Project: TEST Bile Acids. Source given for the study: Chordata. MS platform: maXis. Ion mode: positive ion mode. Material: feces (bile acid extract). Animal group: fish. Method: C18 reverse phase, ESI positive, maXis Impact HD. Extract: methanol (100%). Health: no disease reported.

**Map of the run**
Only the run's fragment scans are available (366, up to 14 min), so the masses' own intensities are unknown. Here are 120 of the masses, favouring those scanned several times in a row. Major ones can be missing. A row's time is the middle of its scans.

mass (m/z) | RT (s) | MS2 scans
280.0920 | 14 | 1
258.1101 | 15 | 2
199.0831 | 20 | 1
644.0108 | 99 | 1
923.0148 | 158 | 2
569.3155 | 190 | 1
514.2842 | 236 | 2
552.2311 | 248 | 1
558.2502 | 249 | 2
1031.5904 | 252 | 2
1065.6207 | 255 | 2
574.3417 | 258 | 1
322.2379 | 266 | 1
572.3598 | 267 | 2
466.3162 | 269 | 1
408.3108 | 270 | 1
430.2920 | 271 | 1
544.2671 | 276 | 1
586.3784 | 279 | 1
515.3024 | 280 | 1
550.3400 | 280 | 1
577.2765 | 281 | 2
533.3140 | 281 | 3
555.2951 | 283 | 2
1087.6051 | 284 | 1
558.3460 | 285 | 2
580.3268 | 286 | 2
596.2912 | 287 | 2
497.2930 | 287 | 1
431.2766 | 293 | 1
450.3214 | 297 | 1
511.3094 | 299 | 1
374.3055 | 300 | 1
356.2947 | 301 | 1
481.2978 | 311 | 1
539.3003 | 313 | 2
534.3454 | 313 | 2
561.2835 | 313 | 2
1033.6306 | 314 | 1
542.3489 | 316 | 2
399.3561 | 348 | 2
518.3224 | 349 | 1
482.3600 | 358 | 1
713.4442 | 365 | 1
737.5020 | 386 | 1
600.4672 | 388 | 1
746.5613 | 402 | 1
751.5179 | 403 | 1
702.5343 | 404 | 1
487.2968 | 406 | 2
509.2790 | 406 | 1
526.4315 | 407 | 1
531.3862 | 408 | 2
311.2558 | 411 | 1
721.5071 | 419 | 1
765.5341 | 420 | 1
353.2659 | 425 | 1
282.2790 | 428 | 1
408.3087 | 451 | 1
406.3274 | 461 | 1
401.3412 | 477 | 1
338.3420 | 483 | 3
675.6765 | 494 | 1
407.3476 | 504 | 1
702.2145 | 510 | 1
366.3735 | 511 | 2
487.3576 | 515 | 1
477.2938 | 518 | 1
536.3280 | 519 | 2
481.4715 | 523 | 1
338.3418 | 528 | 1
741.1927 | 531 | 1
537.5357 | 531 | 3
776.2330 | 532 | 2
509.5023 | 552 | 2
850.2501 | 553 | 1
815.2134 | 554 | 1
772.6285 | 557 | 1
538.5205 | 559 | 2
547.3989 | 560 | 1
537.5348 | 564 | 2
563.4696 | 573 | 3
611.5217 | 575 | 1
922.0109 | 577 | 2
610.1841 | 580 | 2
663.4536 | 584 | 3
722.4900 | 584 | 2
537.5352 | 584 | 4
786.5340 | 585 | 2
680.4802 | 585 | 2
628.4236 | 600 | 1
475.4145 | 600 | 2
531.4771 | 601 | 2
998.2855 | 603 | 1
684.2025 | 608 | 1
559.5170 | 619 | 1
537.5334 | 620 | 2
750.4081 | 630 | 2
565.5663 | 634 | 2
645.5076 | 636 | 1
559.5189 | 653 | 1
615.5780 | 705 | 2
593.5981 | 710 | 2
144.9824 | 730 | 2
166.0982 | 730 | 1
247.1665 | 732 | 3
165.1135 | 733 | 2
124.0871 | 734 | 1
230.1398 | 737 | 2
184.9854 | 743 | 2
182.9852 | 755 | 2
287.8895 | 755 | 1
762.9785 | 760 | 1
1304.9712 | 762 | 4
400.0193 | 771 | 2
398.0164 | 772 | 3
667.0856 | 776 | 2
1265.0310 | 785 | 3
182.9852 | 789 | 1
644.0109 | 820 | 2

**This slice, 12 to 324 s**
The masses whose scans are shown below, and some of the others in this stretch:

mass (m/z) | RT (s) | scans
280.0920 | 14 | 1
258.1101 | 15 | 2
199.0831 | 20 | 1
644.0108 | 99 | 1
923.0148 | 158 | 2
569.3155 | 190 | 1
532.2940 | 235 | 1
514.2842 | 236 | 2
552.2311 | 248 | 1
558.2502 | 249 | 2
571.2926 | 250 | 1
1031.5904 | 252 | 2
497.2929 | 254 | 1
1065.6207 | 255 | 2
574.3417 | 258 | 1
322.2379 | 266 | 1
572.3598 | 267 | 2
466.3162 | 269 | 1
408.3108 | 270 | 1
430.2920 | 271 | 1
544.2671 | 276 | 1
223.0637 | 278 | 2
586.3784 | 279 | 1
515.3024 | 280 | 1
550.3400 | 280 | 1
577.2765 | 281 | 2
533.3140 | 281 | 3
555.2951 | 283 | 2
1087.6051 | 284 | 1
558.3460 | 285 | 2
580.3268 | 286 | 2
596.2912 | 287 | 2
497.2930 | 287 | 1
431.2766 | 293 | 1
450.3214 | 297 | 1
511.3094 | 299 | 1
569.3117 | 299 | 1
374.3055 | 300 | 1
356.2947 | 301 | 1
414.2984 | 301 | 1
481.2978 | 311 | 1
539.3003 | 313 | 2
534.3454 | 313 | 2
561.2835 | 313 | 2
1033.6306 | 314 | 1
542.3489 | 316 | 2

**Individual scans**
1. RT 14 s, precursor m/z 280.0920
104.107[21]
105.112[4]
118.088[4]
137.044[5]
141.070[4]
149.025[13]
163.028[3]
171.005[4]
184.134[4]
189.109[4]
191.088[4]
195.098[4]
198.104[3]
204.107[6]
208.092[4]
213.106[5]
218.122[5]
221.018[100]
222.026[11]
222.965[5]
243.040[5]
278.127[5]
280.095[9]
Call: [M+Na]+ of C8H20NO6P; best candidate, uncertain: Glycero-3-phosphocholine, C[N+](C)(C)CCOP(=O)([O-])OCC(O)CO. Class: Glycerophospholipids.
Peak formulas, by exact mass: m/z 104.107 C5H14NO+ | m/z 221.018 C5H11NaO6P+ (C3H9N lost) | m/z 280.095 precursor
Structure candidates for C8H20NO6P [M+Na]+, most likely first: Glycero-3-phosphocholine, C[N+](C)(C)CCOP(=O)([O-])OCC(O)CO, p=0.64 | beta-glycerylphosphocholine, C[N+](C)(C)CCOP(=O)([O-])OC(CO)CO, p=0.11 | something else, p=0.25

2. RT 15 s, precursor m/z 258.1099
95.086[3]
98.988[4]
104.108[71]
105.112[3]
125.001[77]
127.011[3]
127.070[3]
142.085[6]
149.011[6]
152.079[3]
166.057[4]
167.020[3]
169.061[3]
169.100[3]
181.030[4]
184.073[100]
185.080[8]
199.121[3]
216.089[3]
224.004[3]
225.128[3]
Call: Appears at about the same time as scan 1, and the two masses fit one molecule, C8H20NO6P, as [M+Na]+ there and [M+H]+ here. So this ion is probably C8H21NO6P+.
Peak formulas, by exact mass: m/z 104.108 C5H14NO+ | m/z 184.073 C5H15NO4P+ (C3H6O2 lost)

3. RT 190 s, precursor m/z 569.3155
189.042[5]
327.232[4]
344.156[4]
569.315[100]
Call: Tentative composition C24H50NaO13+. Another ion of the same compound would help confirm this.

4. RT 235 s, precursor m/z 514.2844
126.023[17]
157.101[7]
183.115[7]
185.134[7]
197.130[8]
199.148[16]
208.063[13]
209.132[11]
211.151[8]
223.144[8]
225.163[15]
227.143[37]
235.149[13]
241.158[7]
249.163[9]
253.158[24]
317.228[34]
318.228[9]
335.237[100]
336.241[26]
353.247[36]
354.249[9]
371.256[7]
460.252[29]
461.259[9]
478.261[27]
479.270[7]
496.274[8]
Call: [M+H]+ of C26H43NO7S; best candidate, uncertain: 7-oxo-taurodeoxycholate, CC(CCC(=O)NCCS(=O)(=O)O)C1CCC2C3C(=O)CC4CC(O)CCC4(C)C3CC(O)C12C. Class: Steroids and steroid derivatives.
Peak formulas, by exact mass: m/z 126.023 C2H8NO3S+ | m/z 157.101 C12H13+ | m/z 199.148 C15H19+ | m/z 208.063 C7H14NO4S+ | m/z 209.132 C16H17+ | m/z 211.151 C13H23S+ | m/z 225.163 C17H21+ | m/z 227.143 C16H19O+ | m/z 235.149 C18H19+ | m/z 241.158 C17H21O+ | m/z 249.163 C19H21+ | m/z 318.228 C16H32NO5+ | m/z 335.237 C24H31O+ | m/z 353.247 C24H33O2+ | m/z 460.252 C26H38NO4S+ (3 H2O lost) | m/z 461.259 C23H41O7S+ (C3H3N lost) | m/z 478.261 C26H40NO5S+ (2 H2O lost) | m/z 496.274 C26H42NO6S+ (H2O lost)
Structure candidates for C26H43NO7S [M+H]+, most likely first: 7-oxo-taurodeoxycholate, CC(CCC(=O)NCCS(=O)(=O)O)C1CCC2C3C(=O)CC4CC(O)CCC4(C)C3CC(O)C12C, p=0.70 | something else, p=0.30

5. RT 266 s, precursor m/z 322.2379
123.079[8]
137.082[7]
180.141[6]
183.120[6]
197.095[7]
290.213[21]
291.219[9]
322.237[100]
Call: Tentative composition C19H32NO3+.

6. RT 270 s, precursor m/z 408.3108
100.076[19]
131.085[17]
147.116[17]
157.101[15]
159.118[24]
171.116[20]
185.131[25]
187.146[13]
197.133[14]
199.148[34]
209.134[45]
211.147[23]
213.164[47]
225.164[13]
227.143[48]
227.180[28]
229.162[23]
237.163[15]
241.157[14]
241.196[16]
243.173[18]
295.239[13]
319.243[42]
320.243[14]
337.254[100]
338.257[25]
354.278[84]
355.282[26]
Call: Neutral losses: 3 H2O to 354.278. Low-mass fragments fit 157.101 C12H13+, 100.076 C5H10NO+. Ranked ion formulas (unconfirmed): C24H42NO4+, score 0.48. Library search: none.

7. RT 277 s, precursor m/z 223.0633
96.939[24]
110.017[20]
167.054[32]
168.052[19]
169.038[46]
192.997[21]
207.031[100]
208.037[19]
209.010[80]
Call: Likely metal adduct ion.

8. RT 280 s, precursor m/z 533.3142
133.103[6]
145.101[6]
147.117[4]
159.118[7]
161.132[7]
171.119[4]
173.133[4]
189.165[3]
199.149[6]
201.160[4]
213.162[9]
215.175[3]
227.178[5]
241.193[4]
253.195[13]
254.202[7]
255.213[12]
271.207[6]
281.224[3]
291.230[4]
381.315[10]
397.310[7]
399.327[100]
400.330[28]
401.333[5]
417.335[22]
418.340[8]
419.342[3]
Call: Composition C27H49O8S+; not identified further.

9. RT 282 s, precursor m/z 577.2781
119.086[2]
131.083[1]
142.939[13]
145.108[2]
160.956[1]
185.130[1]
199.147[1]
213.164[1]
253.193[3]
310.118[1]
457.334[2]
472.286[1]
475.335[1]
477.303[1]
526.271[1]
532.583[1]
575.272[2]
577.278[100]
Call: Low-mass fragments fit 145.108 C5H13N4O+, 119.086 C9H11+. Formula: undetermined. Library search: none.

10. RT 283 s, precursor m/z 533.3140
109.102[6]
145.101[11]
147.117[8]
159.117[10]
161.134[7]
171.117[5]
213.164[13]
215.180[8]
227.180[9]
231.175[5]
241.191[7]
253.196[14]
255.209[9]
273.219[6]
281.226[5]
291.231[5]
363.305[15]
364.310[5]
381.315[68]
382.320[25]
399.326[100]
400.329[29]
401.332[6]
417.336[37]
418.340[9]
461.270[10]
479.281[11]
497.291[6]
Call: Composition C27H49O8S+; not identified further.

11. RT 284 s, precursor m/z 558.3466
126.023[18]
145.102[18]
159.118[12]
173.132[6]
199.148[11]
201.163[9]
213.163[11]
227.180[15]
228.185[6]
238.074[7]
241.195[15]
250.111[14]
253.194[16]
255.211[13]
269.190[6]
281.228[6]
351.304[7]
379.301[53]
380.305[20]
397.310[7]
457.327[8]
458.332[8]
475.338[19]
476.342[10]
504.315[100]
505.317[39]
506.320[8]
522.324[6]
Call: [M+H]+ of C29H51NO7S; a weak lead is CC(CCCC(C)C1CCC2C3C(O)CC4CC(O)CCC4(C)C3CC(O)C12C)C(=O)NCCS(=O)(=O)O or something close to it. Class: Steroids and steroid derivatives.
Peak formulas, by exact mass: m/z 126.023 C2H8NO3S+ | m/z 145.102 C11H13+ | m/z 173.132 C13H17+ | m/z 199.148 C15H19+ | m/z 213.163 C16H21+ | m/z 227.180 C17H23+ | m/z 238.074 C8H16NO5S+ | m/z 241.195 C18H25+ | m/z 250.111 C10H20NO4S+ | m/z 255.211 C19H27+ | m/z 269.190 C19H25O+ | m/z 351.304 C26H39+ | m/z 379.301 C27H39O+ | m/z 397.310 C27H41O2+ | m/z 458.332 C25H48NO4S+ | m/z 476.342 C25H50NO5S+ (C4H2O2 lost) | m/z 504.315 C29H46NO4S+ (3 H2O lost) | m/z 522.324 C29H48NO5S+ (2 H2O lost)
Structure candidates for C29H51NO7S [M+H]+, most likely first: CC(CCCC(C)C1CCC2C3C(O)CC4CC(O)CCC4(C)C3CC(O)C12C)C(=O)NCCS(=O)(=O)O, p=0.27 | CC(CCCC(C)C1C(O)CC2C3C(O)CC4CC(O)CCC4(C)C3CCC21C)C(=O)NCCS(=O)(=O)O (in silico), p=0.06 | CC(CCCC(C)C1CCC2C3C(O)CC4CC(O)CC(O)C4(C)C3CCC12C)C(=O)NCCS(=O)(=O)O, p=0.05 | something else, p=0.62

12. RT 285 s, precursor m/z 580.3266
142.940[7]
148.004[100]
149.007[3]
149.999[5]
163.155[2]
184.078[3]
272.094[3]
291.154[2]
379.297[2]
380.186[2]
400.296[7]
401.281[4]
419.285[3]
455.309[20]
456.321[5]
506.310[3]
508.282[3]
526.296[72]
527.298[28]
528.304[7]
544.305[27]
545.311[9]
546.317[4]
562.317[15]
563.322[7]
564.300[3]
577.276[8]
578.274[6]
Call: Comes out with scan 11, and together they fit one molecule, C29H51NO7S, as [M+H]+ there and [M+Na]+ here. The ion is then C29H51NNaO7S+.
Peak formulas, by exact mass: m/z 149.999 C5H5NNaOS+ | m/z 562.317 C29H49NNaO6S+ (H2O lost)

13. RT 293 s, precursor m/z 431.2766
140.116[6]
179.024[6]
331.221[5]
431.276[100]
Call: Tentative composition C24H40NaO5+. A better scan would help confirm this.

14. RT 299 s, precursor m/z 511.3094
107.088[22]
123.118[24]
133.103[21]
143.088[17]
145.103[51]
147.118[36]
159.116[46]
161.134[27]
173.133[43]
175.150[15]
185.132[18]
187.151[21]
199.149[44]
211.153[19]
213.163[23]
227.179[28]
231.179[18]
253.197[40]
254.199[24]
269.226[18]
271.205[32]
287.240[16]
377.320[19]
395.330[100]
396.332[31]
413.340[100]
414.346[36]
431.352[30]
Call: Neutral losses: SO3 to 431.352. Low-mass fragments fit 173.133 C13H17+. Formula: undetermined. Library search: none.

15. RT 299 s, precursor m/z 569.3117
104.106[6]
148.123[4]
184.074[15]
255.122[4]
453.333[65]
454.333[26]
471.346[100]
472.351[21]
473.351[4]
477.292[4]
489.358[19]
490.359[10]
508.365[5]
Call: Likely formula C28H50O8S ([M+Na]+, ion C28H50NaO8S+).

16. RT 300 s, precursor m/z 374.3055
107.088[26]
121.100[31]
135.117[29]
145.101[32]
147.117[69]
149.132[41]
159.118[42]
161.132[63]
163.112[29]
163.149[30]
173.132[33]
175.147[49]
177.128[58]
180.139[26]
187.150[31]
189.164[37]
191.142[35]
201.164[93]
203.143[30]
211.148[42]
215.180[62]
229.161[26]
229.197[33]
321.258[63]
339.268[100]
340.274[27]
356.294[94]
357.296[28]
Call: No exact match. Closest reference: glycodeoxycholic acid, CC(CCC(=O)NCC(=O)O)C1CCC2C3CCC4CC(O)CCC4(C)C3CC(O)C12C ([M+H-H2O]+ 432.3108), shifted by -58.0055 (-C2H2O2). Ion formula C24H40NO2+. Treat the relationship as a lead only.
Peak formulas, by exact mass: m/z 135.117 C10H15+ | m/z 145.101 C11H13+ | m/z 147.117 C11H15+ | m/z 149.132 C11H17+ | m/z 161.132 C12H17+ | m/z 173.132 C13H17+ | m/z 177.128 C12H17O+ | m/z 189.164 C14H21+ | m/z 201.164 C15H21+ | m/z 203.143 C14H19O+ | m/z 215.180 C16H23+ | m/z 321.258 C24H33+ (2 H2O + NH3 lost) | m/z 339.268 C24H35O+ (H2O + NH3 lost) | m/z 356.294 C24H38NO+ (H2O lost)

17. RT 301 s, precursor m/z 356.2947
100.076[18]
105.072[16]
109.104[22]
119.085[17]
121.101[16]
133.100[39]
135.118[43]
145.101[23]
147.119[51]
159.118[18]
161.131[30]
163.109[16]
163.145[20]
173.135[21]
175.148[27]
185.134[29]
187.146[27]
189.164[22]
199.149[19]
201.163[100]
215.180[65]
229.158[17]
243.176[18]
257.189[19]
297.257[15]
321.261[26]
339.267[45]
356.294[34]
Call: Tentative composition C24H38NO+.

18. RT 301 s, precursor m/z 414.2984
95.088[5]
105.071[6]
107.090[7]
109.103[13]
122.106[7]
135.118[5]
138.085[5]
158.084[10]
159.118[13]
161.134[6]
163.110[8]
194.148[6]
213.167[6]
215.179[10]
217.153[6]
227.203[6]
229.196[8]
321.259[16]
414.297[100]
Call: Tentative composition C24H41NNaO3+.

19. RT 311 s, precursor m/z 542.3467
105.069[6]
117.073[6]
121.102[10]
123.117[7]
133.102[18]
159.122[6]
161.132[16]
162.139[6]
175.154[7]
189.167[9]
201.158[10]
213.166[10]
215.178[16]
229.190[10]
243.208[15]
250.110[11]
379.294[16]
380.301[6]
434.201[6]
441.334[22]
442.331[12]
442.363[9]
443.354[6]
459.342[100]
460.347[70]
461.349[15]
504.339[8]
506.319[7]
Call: Low-mass fragments fit 133.102 C10H13+, 123.117 C9H15+, 105.069 C8H9+. Formula: undetermined. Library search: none.

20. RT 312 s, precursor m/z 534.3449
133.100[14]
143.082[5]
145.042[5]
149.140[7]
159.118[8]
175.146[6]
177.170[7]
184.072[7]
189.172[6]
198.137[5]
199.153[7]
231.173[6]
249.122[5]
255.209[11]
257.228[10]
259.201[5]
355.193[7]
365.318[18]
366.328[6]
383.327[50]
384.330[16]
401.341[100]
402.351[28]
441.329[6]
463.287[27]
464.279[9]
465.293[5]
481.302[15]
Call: Low-mass fragments fit 149.140 C5H17N4O+, 143.082 C6H11N2O2+. Formula: undetermined. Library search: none.

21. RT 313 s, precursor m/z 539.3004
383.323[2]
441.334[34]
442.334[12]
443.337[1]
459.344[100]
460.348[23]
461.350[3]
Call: Likely formula C27H48O7S ([M+Na]+, ion C27H48NaO7S+). Class: Steroids and steroid derivatives.
Peak formulas, by exact mass: m/z 441.334 C27H46NaO3+ (H2O4S lost) | m/z 459.344 C27H48NaO4+ (SO3 lost)

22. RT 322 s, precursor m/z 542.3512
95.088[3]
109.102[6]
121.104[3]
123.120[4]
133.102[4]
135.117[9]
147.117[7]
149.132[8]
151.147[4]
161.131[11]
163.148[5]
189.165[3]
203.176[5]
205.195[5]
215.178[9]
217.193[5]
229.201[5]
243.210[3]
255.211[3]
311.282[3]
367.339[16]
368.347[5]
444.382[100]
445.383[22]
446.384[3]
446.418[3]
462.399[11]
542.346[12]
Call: Tentative composition C29H52NO6S+.
Peak formulas, by exact mass: m/z 133.102 C10H13+ | m/z 135.117 C10H15+ | m/z 147.117 C11H15+ | m/z 149.132 C11H17+ | m/z 163.148 C12H19+ | m/z 205.195 C15H25+ | m/z 367.339 C24H47S+ | m/z 444.382 C29H50NO2+ (H2O4S lost) | m/z 542.346 precursor

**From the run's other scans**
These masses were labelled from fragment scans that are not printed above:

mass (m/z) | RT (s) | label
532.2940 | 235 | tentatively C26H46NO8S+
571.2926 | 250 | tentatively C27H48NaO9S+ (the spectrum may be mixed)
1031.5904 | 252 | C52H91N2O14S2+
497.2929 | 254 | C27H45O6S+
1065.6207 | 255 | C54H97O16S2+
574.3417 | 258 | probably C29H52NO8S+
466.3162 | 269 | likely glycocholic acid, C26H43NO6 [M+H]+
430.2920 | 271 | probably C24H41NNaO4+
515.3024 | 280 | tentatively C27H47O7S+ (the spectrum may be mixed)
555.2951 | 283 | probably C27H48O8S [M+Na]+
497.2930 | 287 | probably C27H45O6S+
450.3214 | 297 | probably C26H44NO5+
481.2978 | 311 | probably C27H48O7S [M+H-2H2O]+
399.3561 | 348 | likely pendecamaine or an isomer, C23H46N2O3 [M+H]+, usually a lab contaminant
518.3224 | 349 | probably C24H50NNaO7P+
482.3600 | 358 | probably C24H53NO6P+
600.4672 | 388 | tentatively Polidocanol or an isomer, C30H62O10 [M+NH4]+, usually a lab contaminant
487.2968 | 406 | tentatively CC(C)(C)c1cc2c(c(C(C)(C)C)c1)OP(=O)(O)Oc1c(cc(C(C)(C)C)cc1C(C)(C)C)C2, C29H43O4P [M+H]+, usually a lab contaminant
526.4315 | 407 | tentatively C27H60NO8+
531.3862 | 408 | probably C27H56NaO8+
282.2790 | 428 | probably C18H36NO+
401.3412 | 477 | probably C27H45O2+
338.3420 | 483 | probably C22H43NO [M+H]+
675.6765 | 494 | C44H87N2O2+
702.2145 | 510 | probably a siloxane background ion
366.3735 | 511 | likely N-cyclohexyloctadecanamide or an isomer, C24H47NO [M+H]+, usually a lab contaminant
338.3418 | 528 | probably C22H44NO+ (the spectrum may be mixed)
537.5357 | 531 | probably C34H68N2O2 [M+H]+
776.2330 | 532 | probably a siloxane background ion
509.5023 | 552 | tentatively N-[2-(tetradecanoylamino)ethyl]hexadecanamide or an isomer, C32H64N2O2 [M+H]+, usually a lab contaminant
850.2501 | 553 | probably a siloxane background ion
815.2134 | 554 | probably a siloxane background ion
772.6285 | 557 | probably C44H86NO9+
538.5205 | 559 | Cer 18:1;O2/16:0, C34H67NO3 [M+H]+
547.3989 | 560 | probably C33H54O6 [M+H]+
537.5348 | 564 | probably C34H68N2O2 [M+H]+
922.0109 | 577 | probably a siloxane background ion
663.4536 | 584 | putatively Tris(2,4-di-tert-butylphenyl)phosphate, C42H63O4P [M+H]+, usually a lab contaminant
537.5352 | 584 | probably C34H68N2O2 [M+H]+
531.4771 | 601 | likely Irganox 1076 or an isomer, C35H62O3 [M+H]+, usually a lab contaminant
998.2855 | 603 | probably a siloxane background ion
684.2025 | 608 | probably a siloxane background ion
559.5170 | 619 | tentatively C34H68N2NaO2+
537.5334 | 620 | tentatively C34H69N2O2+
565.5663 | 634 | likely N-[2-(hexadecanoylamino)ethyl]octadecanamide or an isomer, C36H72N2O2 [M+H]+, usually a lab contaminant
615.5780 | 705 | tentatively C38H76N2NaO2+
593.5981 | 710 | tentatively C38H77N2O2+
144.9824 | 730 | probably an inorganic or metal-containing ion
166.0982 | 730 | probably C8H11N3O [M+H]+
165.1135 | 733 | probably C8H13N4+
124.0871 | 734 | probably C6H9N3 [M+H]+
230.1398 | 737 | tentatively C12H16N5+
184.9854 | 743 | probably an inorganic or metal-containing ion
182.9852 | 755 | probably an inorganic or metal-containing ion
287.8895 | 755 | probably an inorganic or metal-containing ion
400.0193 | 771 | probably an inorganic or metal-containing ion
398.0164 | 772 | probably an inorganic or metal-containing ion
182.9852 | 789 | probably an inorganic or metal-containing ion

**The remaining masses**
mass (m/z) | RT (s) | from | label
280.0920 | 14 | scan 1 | tentatively Glycero-3-phosphocholine, C8H20NO6P [M+Na]+
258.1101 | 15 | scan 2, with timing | probably [M+H]+ of the molecule that gives 280.0920 (tentatively Glycero-3-phosphocholine)
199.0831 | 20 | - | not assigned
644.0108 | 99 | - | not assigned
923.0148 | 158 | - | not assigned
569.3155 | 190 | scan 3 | tentatively C24H50NaO13+
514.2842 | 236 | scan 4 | tentatively 7-oxo-taurodeoxycholate, C26H43NO7S [M+H]+
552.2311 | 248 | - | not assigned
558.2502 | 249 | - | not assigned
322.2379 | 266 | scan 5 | tentatively C19H32NO3+
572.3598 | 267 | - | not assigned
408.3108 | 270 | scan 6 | not assigned
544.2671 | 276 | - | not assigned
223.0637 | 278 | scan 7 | probably a metal adduct ion
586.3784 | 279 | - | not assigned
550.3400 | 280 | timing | probably [M+NH4]+ of the molecule that gives 555.2951 (C27H48O8S)
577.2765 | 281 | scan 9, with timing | probably [M+2Na-H]+ of the molecule that gives 555.2951 (C27H48O8S)
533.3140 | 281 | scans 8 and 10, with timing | probably [M+H]+ of the molecule that gives 555.2951 (C27H48O8S)
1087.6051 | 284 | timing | probably [2M+Na]+ of the molecule that gives 555.2951 (C27H48O8S)
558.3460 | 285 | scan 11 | tentatively CC(CCCC(C)C1CCC2C3C(O)CC4CC(O)CCC4(C)C3CC(O)C12C)C(=O)NCCS(=O)(=O)O or an isomer, C29H51NO7S [M+H]+
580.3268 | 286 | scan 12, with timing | probably [M+Na]+ of the molecule that gives 558.3460 (C29H51NO7S)
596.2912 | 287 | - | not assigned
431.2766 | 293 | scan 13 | tentatively C24H40NaO5+
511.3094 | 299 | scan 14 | not assigned
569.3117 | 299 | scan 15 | probably C28H50O8S [M+Na]+
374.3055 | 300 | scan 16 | C24H40NO2+
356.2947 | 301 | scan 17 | tentatively C24H38NO+
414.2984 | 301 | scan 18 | tentatively C24H41NNaO3+
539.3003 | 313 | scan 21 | probably C27H48O7S [M+Na]+
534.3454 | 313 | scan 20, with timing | probably [M+NH4]+ of the molecule that gives 539.3003 (C27H48O7S)
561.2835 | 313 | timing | probably [M+2Na-H]+ of the molecule that gives 539.3003 (C27H48O7S)
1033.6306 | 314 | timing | probably [2M+H]+ of the molecule that gives 481.2978 (C27H48O7S)
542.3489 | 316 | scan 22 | tentatively C29H52NO6S+
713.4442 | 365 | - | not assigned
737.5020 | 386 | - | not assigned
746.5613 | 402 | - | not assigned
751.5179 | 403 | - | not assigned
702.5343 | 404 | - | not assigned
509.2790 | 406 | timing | probably [M+Na]+ of the molecule that gives 487.2968 (C29H43O4P), usually a lab contaminant
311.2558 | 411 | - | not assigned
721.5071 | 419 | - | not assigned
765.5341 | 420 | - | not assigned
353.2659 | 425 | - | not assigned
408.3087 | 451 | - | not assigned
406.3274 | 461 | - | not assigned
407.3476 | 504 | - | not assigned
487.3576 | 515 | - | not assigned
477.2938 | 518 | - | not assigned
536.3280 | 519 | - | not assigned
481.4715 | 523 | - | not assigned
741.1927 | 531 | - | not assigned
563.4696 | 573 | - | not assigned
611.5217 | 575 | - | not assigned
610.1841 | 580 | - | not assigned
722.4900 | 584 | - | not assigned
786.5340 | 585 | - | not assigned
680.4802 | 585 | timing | probably [M+NH4]+ of the molecule that gives 663.4536 (putatively Tris(2,4-di-tert-butylphenyl)phosphate), usually a lab contaminant
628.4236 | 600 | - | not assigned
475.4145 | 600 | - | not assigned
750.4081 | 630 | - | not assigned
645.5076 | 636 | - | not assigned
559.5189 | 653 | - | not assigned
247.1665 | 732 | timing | probably [2M+H]+ of the molecule that gives 124.0871 (C6H9N3)
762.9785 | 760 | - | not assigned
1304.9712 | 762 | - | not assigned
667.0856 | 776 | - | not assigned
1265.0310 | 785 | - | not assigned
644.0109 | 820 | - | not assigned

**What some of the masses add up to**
- At 14 s, 2 masses probably come from one molecule, tentatively Glycero-3-phosphocholine (C8H20NO6P): 280.0920 [M+Na]+ and 258.1101 [M+H]+.
- At 283 s, 5 masses probably come from one molecule, C27H48O8S: 555.2951 [M+Na]+, 533.3140 [M+H]+, 550.3400 [M+NH4]+, 577.2765 [M+2Na-H]+ and 1087.6051 [2M+Na]+.
- At 285 s, 2 masses probably come from one molecule, tentatively CC(CCCC(C)C1CCC2C3C(O)CC4CC(O)CCC4(C)C3CC(O)C12C)C(=O)NCCS(=O)(=O)O or an isomer (C29H51NO7S): 558.3460 [M+H]+ and 580.3268 [M+Na]+.
- At 311 s, 2 masses probably come from one molecule, C27H48O7S: 481.2978 [M+H-2H2O]+ and 1033.6306 [2M+H]+.
- At 313 s, 3 masses probably come from one molecule, C27H48O7S: 539.3003 [M+Na]+, 534.3454 [M+NH4]+ and 561.2835 [M+2Na-H]+.
- At 406 s, 2 masses probably come from one molecule, tentatively CC(C)(C)c1cc2c(c(C(C)(C)C)c1)OP(=O)(O)Oc1c(cc(C(C)(C)C)cc1C(C)(C)C)C2 (C29H43O4P), usually a lab contaminant: 487.2968 [M+H]+ and 509.2790 [M+Na]+.
- At 584 s, 2 masses probably come from one molecule, putatively Tris(2,4-di-tert-butylphenyl)phosphate (C42H63O4P), usually a lab contaminant: 663.4536 [M+H]+ and 680.4802 [M+NH4]+.
- At 734 s, 2 masses probably come from one molecule, C6H9N3: 124.0871 [M+H]+ and 247.1665 [2M+H]+.